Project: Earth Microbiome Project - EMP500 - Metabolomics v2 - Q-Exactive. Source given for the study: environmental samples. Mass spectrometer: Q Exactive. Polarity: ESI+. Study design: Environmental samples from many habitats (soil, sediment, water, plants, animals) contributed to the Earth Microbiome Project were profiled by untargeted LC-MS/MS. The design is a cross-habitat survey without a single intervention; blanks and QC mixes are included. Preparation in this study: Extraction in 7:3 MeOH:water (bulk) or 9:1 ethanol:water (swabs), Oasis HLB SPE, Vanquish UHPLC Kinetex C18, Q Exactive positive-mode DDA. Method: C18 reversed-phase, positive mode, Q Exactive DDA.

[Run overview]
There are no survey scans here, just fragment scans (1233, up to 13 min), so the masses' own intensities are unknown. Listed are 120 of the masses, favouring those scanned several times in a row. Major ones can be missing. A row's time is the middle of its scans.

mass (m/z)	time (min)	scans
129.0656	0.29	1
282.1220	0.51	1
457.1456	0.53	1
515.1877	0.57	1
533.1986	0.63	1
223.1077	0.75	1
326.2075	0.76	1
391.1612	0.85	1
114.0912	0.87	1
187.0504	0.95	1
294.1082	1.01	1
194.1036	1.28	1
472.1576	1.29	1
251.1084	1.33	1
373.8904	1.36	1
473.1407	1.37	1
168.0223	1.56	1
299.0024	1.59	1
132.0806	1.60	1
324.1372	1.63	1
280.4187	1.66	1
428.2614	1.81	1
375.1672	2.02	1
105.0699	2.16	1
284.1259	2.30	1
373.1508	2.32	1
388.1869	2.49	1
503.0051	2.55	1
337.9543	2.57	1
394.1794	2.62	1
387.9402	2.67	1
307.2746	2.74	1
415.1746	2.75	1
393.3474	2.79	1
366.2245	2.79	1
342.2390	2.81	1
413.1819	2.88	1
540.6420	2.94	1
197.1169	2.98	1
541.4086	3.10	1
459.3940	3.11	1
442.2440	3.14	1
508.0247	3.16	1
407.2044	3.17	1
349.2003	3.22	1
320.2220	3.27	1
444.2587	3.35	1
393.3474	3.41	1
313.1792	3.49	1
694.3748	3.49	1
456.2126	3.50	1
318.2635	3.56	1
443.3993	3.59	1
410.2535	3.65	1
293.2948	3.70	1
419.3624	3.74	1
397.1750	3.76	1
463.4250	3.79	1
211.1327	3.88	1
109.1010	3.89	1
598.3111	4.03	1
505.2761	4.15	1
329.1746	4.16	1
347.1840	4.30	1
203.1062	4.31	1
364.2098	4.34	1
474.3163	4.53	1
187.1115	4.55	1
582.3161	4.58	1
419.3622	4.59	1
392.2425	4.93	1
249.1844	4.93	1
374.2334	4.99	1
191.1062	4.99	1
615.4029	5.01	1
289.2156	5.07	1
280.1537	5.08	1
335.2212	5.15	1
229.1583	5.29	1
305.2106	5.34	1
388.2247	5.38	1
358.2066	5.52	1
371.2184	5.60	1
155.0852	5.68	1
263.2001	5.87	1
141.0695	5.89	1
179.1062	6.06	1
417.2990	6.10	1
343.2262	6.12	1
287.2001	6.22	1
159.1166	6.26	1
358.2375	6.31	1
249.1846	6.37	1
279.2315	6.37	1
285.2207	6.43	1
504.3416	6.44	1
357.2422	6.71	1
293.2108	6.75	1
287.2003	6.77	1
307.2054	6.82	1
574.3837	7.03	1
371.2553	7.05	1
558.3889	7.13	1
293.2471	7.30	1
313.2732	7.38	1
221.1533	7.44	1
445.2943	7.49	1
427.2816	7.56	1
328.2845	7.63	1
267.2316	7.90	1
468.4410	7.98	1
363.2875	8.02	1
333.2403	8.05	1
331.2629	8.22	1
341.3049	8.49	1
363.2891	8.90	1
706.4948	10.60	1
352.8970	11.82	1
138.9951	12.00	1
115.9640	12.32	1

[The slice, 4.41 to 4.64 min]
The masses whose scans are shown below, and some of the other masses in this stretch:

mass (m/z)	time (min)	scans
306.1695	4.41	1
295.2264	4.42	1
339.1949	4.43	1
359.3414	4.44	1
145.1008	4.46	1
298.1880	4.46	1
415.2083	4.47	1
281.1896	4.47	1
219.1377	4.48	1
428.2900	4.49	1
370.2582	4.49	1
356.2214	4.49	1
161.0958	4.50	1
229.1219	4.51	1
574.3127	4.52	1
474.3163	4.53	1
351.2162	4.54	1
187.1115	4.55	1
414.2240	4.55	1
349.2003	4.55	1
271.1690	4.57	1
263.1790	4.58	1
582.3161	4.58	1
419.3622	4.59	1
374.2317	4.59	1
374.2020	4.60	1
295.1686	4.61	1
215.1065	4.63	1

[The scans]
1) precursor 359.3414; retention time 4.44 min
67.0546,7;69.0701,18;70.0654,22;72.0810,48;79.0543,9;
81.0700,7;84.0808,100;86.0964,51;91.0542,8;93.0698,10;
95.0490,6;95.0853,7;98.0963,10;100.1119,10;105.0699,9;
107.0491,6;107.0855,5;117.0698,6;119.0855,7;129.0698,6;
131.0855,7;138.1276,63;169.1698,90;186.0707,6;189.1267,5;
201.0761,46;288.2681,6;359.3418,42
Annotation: C24H43N2+; most likely C24H42N2 as [M+H]+. No structure assigned. Estimated probability 0.79. Likely class: Organonitrogen compounds.
Fragment ions: 67.0546 = C5H7+ | 69.0701 = C5H9+ | 70.0654 = C4H8N+ | 72.0810 = C4H10N+ | 79.0543 = C6H7+ | 81.0700 = C6H9+ | 84.0808 = C5H10N+ | 86.0964 = C5H12N+ | 91.0542 = C7H7+ | 93.0698 = C7H9+ | 95.0853 = C7H11+ | 98.0963 = C6H12N+ | 100.1119 = C6H14N+ | 105.0699 = C8H9+ | 107.0855 = C8H11+ | 117.0698 = C9H9+ | 119.0855 = C9H11+ | 129.0698 = C10H9+ | 138.1276 = C9H16N+ | 169.1698 = C10H21N2+ | 288.2681 = C20H34N+ | 359.3418 = C24H43N2+ (precursor)

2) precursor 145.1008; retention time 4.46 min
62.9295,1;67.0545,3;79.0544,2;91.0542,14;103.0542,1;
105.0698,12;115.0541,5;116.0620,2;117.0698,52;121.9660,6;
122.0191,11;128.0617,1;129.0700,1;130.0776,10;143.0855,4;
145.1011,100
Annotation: Composition C11H13+; not identified further. Estimated probability 1.00.
Fragment ions: 67.0545 = C5H7+ | 79.0544 = C6H7+ | 91.0542 = C7H7+ | 105.0698 = C8H9+ | 115.0541 = C9H7+ | 117.0698 = C9H9+ | 130.0776 = C10H10+• | 145.1011 = C11H13+ (precursor)

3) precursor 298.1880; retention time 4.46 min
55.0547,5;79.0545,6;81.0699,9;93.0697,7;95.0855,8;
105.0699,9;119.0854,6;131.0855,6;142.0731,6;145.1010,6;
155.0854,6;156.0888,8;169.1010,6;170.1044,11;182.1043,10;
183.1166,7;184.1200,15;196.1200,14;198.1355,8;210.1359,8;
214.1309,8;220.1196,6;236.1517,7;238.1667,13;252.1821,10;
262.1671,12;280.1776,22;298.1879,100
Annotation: Best ion formula, uncertain: C20H25O2+. What was isolated is the M+1 isotope of that ion.

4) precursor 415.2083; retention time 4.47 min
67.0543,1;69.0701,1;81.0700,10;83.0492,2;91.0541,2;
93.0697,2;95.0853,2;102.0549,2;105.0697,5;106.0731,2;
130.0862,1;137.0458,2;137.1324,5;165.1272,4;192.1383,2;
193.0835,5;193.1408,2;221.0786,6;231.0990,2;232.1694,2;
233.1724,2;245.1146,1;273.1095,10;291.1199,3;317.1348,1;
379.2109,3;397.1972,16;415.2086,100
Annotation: Best ion formula, uncertain: C22H32NaO6+. Estimated probability 0.81.
Fragment ions: 67.0543 = C5H7+ | 69.0701 = C5H9+ | 81.0700 = C6H9+ | 83.0492 = C5H7O+ | 91.0541 = C7H7+ | 93.0697 = C7H9+ | 95.0853 = C7H11+ | 105.0697 = C8H9+ | 137.1324 = C10H17+ | 165.1272 = C11H17O+ | 193.0835 = C9H14NaO3+ | 221.0786 = C10H14NaO4+ | 231.0990 = C12H16NaO3+ | 245.1146 = C13H18NaO3+ | 273.1095 = C14H18NaO4+ | 291.1199 = C14H20NaO5+ | 317.1348 = C16H22NaO5+ | 379.2109 = C21H31O6+ | 397.1972 = C22H30NaO5+ | 415.2086 = C22H32NaO6+ (precursor)

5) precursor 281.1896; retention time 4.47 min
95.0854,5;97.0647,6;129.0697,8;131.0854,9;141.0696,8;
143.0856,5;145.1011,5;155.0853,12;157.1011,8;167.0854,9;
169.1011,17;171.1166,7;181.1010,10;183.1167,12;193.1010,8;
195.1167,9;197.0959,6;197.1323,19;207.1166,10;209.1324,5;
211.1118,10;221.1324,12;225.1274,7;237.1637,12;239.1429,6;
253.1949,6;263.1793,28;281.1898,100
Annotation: Composition C20H25O+; not identified further. Estimated probability 0.99.
Fragment ions: 95.0854 = C7H11+ | 97.0647 = C6H9O+ | 129.0697 = C10H9+ | 141.0696 = C11H9+ | 143.0856 = C11H11+ | 145.1011 = C11H13+ | 155.0853 = C12H11+ | 157.1011 = C12H13+ | 167.0854 = C13H11+ | 169.1011 = C13H13+ | 171.1166 = C13H15+ | 181.1010 = C14H13+ | 183.1167 = C14H15+ | 193.1010 = C15H13+ | 195.1167 = C15H15+ | 197.0959 = C14H13O+ | 197.1323 = C15H17+ | 207.1166 = C16H15+ | 209.1324 = C16H17+ | 211.1118 = C15H15O+ | 221.1324 = C17H17+ | 225.1274 = C16H17O+ | 237.1637 = C18H21+ | 239.1429 = C17H19O+ | 253.1949 = C19H25+ | 263.1793 = C20H23+ | 281.1898 = C20H25O+ (precursor)

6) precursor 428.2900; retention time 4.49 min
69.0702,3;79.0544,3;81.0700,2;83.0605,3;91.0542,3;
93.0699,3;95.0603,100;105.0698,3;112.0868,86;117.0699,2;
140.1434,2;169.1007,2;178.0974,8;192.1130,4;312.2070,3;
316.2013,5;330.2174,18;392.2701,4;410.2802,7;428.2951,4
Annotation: C25H38N3O3+; most likely C25H37N3O3 as [M+H]+. No structure assigned. Estimated probability 0.71.
Fragment ions: 95.0603 = C5H7N2+ | 112.0868 = C5H10N3+ | 178.0974 = C9H12N3O+ | 192.1130 = C10H14N3O+ | 316.2013 = C18H26N3O2+ | 330.2174 = C19H28N3O2+ | 410.2802 = C25H36N3O2+ | 428.2951 = C25H38N3O3+ (precursor)

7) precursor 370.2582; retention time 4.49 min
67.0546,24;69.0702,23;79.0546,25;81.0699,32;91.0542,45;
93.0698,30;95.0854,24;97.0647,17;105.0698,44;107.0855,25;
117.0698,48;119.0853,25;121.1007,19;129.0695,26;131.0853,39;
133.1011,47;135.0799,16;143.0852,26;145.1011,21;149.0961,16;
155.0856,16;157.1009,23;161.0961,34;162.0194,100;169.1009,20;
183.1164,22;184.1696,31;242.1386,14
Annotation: Composition C20H36NO5+; not identified further. Estimated probability 1.00.
Fragment ions: 67.0546 = C5H7+ | 69.0702 = C5H9+ | 79.0546 = C6H7+ | 81.0699 = C6H9+ | 91.0542 = C7H7+ | 93.0698 = C7H9+ | 95.0854 = C7H11+ | 97.0647 = C6H9O+ | 105.0698 = C8H9+ | 107.0855 = C8H11+ | 117.0698 = C9H9+ | 119.0853 = C9H11+ | 121.1007 = C9H13+ | 129.0695 = C10H9+ | 133.1011 = C10H13+ | 135.0799 = C9H11O+ | 143.0852 = C11H11+ | 145.1011 = C11H13+ | 149.0961 = C10H13O+ | 155.0856 = C12H11+ | 157.1009 = C12H13+ | 161.0961 = C11H13O+ | 169.1009 = C13H13+ | 183.1164 = C14H15+ | 184.1696 = C11H22NO+ | 242.1386 = C12H20NO4+

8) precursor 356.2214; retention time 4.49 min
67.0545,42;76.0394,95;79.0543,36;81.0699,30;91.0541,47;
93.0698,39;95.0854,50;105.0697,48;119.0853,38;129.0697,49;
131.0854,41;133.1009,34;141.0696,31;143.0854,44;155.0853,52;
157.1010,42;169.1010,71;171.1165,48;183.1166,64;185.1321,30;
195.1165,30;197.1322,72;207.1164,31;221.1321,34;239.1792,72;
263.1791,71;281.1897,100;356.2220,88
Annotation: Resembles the [M+H]+ spectrum of FA 22:6 amide of glycine (m/z 386.2690); the precursor differs by -C2H6. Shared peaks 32, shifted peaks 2. So [M+H]+ of C22H29NO3. The formula is firmer than the structure.
Fragment ions: 67.0545 = C5H7+ | 76.0394 = C2H6NO2+ | 79.0543 = C6H7+ | 81.0699 = C6H9+ | 91.0541 = C7H7+ | 93.0698 = C7H9+ | 95.0854 = C7H11+ | 105.0697 = C8H9+ | 119.0853 = C9H11+ | 129.0697 = C10H9+ | 133.1009 = C10H13+ | 141.0696 = C11H9+ | 143.0854 = C11H11+ | 155.0853 = C12H11+ | 157.1010 = C12H13+ | 169.1010 = C13H13+ | 171.1165 = C13H15+ | 183.1166 = C14H15+ | 185.1321 = C14H17+ | 195.1165 = C15H15+ | 197.1322 = C15H17+ | 356.2220 = C22H30NO3+ (precursor)

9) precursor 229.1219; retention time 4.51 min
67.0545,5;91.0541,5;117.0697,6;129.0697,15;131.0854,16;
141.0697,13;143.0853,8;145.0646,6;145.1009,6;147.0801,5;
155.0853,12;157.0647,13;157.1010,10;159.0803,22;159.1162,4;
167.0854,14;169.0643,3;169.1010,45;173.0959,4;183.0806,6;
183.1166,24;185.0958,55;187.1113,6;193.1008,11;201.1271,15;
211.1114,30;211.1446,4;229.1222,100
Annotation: Composition C15H17O2+; not identified further. Estimated probability 1.00.
Fragment ions: 67.0545 = C5H7+ | 91.0541 = C7H7+ | 117.0697 = C9H9+ | 129.0697 = C10H9+ | 141.0697 = C11H9+ | 143.0853 = C11H11+ | 145.0646 = C10H9O+ | 145.1009 = C11H13+ | 147.0801 = C10H11O+ | 155.0853 = C12H11+ | 157.0647 = C11H9O+ | 157.1010 = C12H13+ | 159.0803 = C11H11O+ | 159.1162 = C12H15+ | 167.0854 = C13H11+ | 169.0643 = C12H9O+ | 169.1010 = C13H13+ | 173.0959 = C12H13O+ | 183.0806 = C13H11O+ | 183.1166 = C14H15+ | 185.0958 = C13H13O+ | 187.1113 = C13H15O+ | 193.1008 = C15H13+ | 201.1271 = C14H17O+ | 211.1114 = C15H15O+ | 229.1222 = C15H17O2+ (precursor)

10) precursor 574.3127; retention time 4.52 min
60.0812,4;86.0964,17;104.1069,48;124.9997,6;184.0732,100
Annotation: Composition C28H49NO9P+; not identified further. Estimated probability 1.00.
Fragment ions: 60.0812 = C3H10N+ | 86.0964 = C5H12N+ | 104.1069 = C5H14NO+ | 124.9997 = C2H6O4P+ | 184.0732 = C5H15NO4P+

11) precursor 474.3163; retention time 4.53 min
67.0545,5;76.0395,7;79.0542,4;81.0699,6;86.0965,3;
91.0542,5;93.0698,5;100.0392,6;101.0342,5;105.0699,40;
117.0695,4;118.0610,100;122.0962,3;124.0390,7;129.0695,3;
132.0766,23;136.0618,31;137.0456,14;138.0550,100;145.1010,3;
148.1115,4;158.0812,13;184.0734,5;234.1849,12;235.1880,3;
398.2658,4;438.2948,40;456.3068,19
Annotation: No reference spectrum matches. No confident formula. Neutral losses: H2O to 456.3068, 2 H2O to 438.2948. By mass alone: 158.0812 C7H12NO3+, 138.0550 C7H8NO2+, 137.0456 C5H5N4O+, 136.0618 C5H6N5+, 124.0390 C6H6NO2+, 105.0699 C8H9+, 101.0342 C3H5N2O2+, 100.0392 C4H6NO2+, 93.0698 C7H9+, 81.0699 C6H9+, 76.0395 C2H6NO2+, 67.0545 C5H7+. Often a marker: 136.0618 (protonated adenine); isomers are possible.

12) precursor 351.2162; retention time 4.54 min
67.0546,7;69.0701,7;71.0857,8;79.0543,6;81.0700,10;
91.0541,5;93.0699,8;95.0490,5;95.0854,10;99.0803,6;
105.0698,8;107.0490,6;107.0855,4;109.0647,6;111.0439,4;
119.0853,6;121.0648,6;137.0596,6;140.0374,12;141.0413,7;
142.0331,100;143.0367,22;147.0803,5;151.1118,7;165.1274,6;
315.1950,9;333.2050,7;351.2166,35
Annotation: Composition C20H31O5+; not identified further. Much of the strong signal is not assigned to this ion.

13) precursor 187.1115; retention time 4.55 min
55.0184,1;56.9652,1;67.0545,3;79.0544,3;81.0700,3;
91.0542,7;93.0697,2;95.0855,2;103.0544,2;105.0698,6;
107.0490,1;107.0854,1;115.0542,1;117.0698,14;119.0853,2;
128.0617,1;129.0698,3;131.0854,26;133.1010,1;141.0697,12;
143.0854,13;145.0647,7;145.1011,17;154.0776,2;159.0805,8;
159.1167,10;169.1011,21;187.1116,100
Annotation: Composition C13H15O+; not identified further. Estimated probability 0.99.
Fragment ions: 55.0184 = C3H3O+ | 67.0545 = C5H7+ | 79.0544 = C6H7+ | 81.0700 = C6H9+ | 91.0542 = C7H7+ | 93.0697 = C7H9+ | 95.0855 = C7H11+ | 103.0544 = C8H7+ | 105.0698 = C8H9+ | 107.0490 = C7H7O+ | 107.0854 = C8H11+ | 115.0542 = C9H7+ | 117.0698 = C9H9+ | 119.0853 = C9H11+ | 129.0698 = C10H9+ | 141.0697 = C11H9+ | 143.0854 = C11H11+ | 145.0647 = C10H9O+ | 145.1011 = C11H13+ | 159.0805 = C11H11O+ | 159.1167 = C12H15+ | 169.1011 = C13H13+ | 187.1116 = C13H15O+ (precursor)

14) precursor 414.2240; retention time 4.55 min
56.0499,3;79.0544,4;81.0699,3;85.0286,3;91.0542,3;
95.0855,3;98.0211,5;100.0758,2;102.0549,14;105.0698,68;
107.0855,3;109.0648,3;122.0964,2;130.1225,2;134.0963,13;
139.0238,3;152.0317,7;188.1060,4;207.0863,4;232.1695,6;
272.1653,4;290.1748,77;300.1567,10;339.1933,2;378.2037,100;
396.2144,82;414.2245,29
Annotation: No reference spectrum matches. Tentative formulas, best first: C22H33NNaO5+, score 0.33. Neutral losses: H2O to 396.2144, 2 H2O to 378.2037. By mass alone: 134.0963 C9H12N+, 105.0698 C8H9+, 102.0549 C4H8NO2+.

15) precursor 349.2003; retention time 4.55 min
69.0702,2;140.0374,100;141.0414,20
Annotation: Best ion formula, uncertain: C20H29O5+. This scan alone may not settle the call. Much of the strong signal is not assigned to this ion.

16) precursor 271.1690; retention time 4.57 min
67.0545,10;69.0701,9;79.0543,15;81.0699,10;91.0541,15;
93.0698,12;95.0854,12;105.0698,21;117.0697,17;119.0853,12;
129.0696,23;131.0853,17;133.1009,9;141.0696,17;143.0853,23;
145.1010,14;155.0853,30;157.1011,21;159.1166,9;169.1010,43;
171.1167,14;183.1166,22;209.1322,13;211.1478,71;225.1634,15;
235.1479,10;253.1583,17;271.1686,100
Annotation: Composition C18H23O2+; not identified further. Estimated probability 1.00.
Fragment ions: 67.0545 = C5H7+ | 69.0701 = C5H9+ | 79.0543 = C6H7+ | 81.0699 = C6H9+ | 91.0541 = C7H7+ | 93.0698 = C7H9+ | 95.0854 = C7H11+ | 105.0698 = C8H9+ | 117.0697 = C9H9+ | 119.0853 = C9H11+ | 129.0696 = C10H9+ | 133.1009 = C10H13+ | 141.0696 = C11H9+ | 143.0853 = C11H11+ | 145.1010 = C11H13+ | 155.0853 = C12H11+ | 157.1011 = C12H13+ | 159.1166 = C12H15+ | 169.1010 = C13H13+ | 171.1167 = C13H15+ | 183.1166 = C14H15+ | 209.1322 = C16H17+ | 211.1478 = C16H19+ | 225.1634 = C17H21+ | 235.1479 = C18H19+ | 253.1583 = C18H21O+ | 271.1686 = C18H23O2+ (precursor)

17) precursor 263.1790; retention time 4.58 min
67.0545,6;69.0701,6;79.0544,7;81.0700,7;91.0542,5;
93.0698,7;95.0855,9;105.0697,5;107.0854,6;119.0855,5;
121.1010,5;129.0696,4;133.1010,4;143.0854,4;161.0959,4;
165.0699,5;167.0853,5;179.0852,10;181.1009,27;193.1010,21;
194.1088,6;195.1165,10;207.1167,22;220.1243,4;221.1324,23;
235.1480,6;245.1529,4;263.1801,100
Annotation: Best ion formula, uncertain: C20H23+. Estimated probability 0.80.
Fragment ions: 67.0545 = C5H7+ | 69.0701 = C5H9+ | 79.0544 = C6H7+ | 81.0700 = C6H9+ | 91.0542 = C7H7+ | 93.0698 = C7H9+ | 95.0855 = C7H11+ | 105.0697 = C8H9+ | 107.0854 = C8H11+ | 119.0855 = C9H11+ | 121.1010 = C9H13+ | 129.0696 = C10H9+ | 133.1010 = C10H13+ | 143.0854 = C11H11+ | 165.0699 = C13H9+ | 167.0853 = C13H11+ | 179.0852 = C14H11+ | 181.1009 = C14H13+ | 193.1010 = C15H13+ | 194.1088 = C15H14+• | 195.1165 = C15H15+ | 207.1167 = C16H15+ | 220.1243 = C17H16+• | 221.1324 = C17H17+ | 235.1480 = C18H19+ | 263.1801 = C20H23+ (precursor)

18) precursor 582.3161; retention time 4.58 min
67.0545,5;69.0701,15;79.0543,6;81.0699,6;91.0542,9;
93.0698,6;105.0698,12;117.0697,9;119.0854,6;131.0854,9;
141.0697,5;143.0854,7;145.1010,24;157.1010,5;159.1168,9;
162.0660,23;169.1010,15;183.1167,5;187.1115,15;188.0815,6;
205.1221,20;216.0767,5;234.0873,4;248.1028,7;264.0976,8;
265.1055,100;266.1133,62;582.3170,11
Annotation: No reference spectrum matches. Tentative formulas, best first: C32H44N3O7+, score 0.62. If right, neutral C32H43N3O7, [M+H]+. Assuming C32H44N3O7+: fragment formulas: 266.1133 C12H16N3O4+, 264.0976 C12H14N3O4+, 248.1028 C12H14N3O3+, 234.0873 C11H12N3O3+, 216.0767 C11H10N3O2+, 205.1221 C13H17O2+, 188.0815 C10H10N3O+, 187.1115 C13H15O+, 183.1167 C14H15+, 169.1010 C13H13+, 162.0660 C8H8N3O+, 159.1168 C12H15+, 157.1010 C12H13+, 145.1010 C11H13+, 143.0854 C11H11+, 141.0697 C11H9+, 119.0854 C9H11+, 117.0697 C9H9+, 105.0698 C8H9+, 93.0698 C7H9+, 91.0542 C7H7+, 81.0699 C6H9+, 79.0543 C6H7+, 69.0701 C5H9+, 67.0545 C5H7+.

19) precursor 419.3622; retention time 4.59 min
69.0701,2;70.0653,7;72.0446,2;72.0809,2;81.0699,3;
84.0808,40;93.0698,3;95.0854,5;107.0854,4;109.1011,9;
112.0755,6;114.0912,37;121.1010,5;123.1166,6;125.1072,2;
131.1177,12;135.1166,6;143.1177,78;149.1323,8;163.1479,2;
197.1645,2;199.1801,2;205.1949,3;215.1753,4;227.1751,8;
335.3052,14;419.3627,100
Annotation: C26H47N2O2+; most likely C26H46N2O2 as [M+H]+. No structure assigned. Estimated probability 0.73.
Fragment ions: 70.0653 = C4H8N+ | 84.0808 = C5H10N+ | 95.0854 = C7H11+ | 107.0854 = C8H11+ | 109.1011 = C8H13+ | 112.0755 = C6H10NO+ | 114.0912 = C6H12NO+ | 121.1010 = C9H13+ | 123.1166 = C9H15+ | 131.1177 = C6H15N2O+ | 135.1166 = C10H15+ | 143.1177 = C7H15N2O+ | 149.1323 = C11H17+ | 205.1949 = C15H25+ | 215.1753 = C11H23N2O2+ | 227.1751 = C12H23N2O2+ | 335.3052 = C21H39N2O+ | 419.3627 = C26H47N2O2+ (precursor)

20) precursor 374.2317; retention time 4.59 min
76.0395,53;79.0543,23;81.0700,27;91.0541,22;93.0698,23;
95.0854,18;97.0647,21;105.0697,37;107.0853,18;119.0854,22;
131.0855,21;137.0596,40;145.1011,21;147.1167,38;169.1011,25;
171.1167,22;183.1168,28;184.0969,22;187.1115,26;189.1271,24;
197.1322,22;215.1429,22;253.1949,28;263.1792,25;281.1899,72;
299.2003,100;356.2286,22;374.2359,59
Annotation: Composition C22H32NO4+; not identified further. Estimated probability 0.97. Likely class: Carboxylic acids and derivatives.
Fragment ions: 76.0395 = C2H6NO2+ | 79.0543 = C6H7+ | 81.0700 = C6H9+ | 91.0541 = C7H7+ | 93.0698 = C7H9+ | 95.0854 = C7H11+ | 97.0647 = C6H9O+ | 105.0697 = C8H9+ | 107.0853 = C8H11+ | 119.0854 = C9H11+ | 137.0596 = C8H9O2+ | 145.1011 = C11H13+ | 147.1167 = C11H15+ | 169.1011 = C13H13+ | 171.1167 = C13H15+ | 183.1168 = C14H15+ | 184.0969 = C9H14NO3+ | 187.1115 = C13H15O+ | 189.1271 = C13H17O+ | 197.1322 = C15H17+ | 215.1429 = C15H19O+ | 253.1949 = C19H25+ | 263.1792 = C20H23+ | 281.1899 = C20H25O+ | 299.2003 = C20H27O2+ | 374.2359 = C22H32NO4+ (precursor)

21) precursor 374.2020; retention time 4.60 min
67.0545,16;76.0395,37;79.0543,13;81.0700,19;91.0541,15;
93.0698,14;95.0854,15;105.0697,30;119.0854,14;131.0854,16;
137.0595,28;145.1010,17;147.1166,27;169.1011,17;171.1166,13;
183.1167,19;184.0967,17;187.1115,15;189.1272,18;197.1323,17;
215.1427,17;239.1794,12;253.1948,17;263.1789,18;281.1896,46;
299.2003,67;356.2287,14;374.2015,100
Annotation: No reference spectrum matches. No confident formula. By mass alone: 171.1166 C13H15+, 169.1011 C13H13+, 147.1166 C11H15+, 145.1010 C11H13+, 137.0595 C8H9O2+, 119.0854 C9H11+, 105.0697 C8H9+, 95.0854 C7H11+, 93.0698 C7H9+, 91.0541 C7H7+, 81.0700 C6H9+, 79.0543 C6H7+, 76.0395 C2H6NO2+, 67.0545 C5H7+. Often a marker: 91.0541 (benzyl or tropylium); isomers are possible.

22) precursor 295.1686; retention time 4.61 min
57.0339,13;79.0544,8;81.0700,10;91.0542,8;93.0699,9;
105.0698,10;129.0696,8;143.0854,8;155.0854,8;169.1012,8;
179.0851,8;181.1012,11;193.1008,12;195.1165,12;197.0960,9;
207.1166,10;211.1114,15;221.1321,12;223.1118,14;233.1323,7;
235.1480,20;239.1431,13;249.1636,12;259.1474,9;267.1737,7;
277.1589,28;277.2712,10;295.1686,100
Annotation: Composition C20H23O2+; not identified further. Estimated probability 1.00.
Fragment ions: 57.0339 = C3H5O+ | 79.0544 = C6H7+ | 81.0700 = C6H9+ | 91.0542 = C7H7+ | 93.0699 = C7H9+ | 105.0698 = C8H9+ | 129.0696 = C10H9+ | 143.0854 = C11H11+ | 155.0854 = C12H11+ | 169.1012 = C13H13+ | 179.0851 = C14H11+ | 181.1012 = C14H13+ | 193.1008 = C15H13+ | 195.1165 = C15H15+ | 197.0960 = C14H13O+ | 207.1166 = C16H15+ | 211.1114 = C15H15O+ | 221.1321 = C17H17+ | 223.1118 = C16H15O+ | 233.1323 = C18H17+ | 235.1480 = C18H19+ | 239.1431 = C17H19O+ | 249.1636 = C19H21+ | 259.1474 = C20H19+ | 267.1737 = C19H23O+ | 277.1589 = C20H21O+ | 295.1686 = C20H23O2+ (precursor)

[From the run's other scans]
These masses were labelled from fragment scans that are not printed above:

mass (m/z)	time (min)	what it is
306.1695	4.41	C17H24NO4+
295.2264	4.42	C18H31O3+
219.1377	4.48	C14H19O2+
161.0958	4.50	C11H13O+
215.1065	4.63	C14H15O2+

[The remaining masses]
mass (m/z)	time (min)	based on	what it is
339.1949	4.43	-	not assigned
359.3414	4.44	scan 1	probably C24H42N2 [M+H]+
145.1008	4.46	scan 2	C11H13+
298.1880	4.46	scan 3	perhaps an isotope peak of C20H25O2+
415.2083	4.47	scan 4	tentatively C22H32NaO6+
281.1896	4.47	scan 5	C20H25O+
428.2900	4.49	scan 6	probably C25H37N3O3 [M+H]+
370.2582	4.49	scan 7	C20H36NO5+
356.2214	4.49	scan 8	probably C22H29NO3 [M+H]+
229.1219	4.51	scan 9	C15H17O2+
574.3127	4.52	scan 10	C28H49NO9P+
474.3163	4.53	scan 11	not assigned
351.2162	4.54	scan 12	probably C20H31O5+ (the spectrum may be mixed)
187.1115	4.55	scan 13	C13H15O+
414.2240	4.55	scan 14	not assigned
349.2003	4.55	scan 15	tentatively C20H29O5+ (the spectrum may be mixed)
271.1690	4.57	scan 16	C18H23O2+
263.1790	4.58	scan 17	tentatively C20H23+
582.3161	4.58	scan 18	not assigned
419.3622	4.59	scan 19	probably C26H46N2O2 [M+H]+
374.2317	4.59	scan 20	C22H32NO4+
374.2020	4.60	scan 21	not assigned
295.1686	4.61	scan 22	C20H23O2+